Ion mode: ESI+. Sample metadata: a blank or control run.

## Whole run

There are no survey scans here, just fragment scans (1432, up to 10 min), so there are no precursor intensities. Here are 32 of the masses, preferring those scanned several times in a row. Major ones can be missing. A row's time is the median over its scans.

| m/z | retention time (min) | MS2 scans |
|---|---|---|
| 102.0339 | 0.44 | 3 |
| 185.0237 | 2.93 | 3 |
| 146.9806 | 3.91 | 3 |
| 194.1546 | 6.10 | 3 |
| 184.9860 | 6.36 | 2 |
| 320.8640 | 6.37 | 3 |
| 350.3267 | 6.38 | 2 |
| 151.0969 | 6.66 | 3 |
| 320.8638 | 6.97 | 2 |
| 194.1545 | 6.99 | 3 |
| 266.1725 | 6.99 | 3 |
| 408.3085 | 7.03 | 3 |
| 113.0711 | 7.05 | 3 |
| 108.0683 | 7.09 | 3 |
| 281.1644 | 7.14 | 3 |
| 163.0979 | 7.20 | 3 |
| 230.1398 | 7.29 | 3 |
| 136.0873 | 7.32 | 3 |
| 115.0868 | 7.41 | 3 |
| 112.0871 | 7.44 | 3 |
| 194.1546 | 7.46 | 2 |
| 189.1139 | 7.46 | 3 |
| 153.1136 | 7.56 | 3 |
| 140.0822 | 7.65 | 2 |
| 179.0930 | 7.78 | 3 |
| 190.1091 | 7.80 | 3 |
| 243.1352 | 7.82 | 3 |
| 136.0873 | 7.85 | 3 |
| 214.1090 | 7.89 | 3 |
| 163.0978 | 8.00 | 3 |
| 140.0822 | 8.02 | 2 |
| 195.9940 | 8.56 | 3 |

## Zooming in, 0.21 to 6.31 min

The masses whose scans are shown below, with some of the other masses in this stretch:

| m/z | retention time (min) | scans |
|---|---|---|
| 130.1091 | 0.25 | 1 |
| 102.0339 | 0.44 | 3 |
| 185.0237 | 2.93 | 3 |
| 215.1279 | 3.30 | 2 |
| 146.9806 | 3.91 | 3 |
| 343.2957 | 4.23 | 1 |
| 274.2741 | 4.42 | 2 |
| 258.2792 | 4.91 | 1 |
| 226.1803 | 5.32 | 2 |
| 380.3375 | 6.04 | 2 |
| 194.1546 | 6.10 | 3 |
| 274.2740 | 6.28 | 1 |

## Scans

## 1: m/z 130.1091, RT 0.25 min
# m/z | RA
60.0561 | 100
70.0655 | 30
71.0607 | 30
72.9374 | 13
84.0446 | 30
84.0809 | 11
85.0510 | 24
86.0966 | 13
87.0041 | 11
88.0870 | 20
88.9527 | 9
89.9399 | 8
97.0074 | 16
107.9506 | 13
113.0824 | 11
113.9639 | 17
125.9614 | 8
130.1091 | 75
C4H12N5+; most likely C4H11N5 as [M+H]+. No structure assigned.
Peaks: 71.0607 C3H7N2+ (CH5N3 lost); 88.0870 C3H10N3+ (CH2N2 lost); 113.0824 C4H9N4+ (NH3 lost); 130.1091 C4H12N5+ (precursor)

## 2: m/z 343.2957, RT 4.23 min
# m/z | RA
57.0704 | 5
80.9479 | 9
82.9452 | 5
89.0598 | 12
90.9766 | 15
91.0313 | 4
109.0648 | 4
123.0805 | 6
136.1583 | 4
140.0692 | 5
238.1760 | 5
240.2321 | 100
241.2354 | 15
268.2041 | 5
The ion is C19H39N2O3+. Likely class: Carboxylic acids and derivatives.
Peaks: 57.0704 C4H9+; 109.0648 C7H9O+; 123.0805 C8H11O+; 240.2321 C15H30NO+

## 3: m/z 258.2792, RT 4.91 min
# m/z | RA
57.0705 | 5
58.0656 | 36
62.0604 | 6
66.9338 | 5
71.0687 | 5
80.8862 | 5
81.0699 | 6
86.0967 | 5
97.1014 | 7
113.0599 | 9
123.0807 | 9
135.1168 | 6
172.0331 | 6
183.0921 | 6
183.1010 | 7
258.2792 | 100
The ion is C16H36NO+.
Peaks: 57.0705 C4H9+; 58.0656 C3H8N+; 62.0604 C2H8NO+; 81.0699 C6H9+; 86.0967 C5H12N+; 97.1014 C7H13+; 258.2792 C16H36NO+ (precursor)

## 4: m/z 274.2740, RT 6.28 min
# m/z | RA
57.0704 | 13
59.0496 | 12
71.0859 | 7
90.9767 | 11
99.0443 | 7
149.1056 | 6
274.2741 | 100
The ion is C16H36NO2+.
Peaks: 57.0704 C4H9+; 59.0496 C3H7O+; 71.0859 C5H11+; 274.2741 C16H36NO2+ (precursor)

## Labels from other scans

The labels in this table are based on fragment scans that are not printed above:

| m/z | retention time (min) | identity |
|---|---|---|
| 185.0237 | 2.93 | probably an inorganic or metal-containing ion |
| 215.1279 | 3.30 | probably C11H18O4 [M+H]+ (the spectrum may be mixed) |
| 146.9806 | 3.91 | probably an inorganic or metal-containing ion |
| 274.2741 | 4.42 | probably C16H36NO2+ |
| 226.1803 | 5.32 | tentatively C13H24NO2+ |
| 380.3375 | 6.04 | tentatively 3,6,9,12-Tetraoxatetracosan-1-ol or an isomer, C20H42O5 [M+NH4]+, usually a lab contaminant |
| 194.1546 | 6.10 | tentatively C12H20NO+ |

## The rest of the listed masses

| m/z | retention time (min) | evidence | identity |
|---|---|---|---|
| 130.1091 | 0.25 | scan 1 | probably C4H11N5 [M+H]+ |
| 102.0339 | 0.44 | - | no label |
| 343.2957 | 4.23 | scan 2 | C19H39N2O3+ |
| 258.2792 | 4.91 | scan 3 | C16H36NO+ |
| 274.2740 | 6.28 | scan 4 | C16H36NO2+ |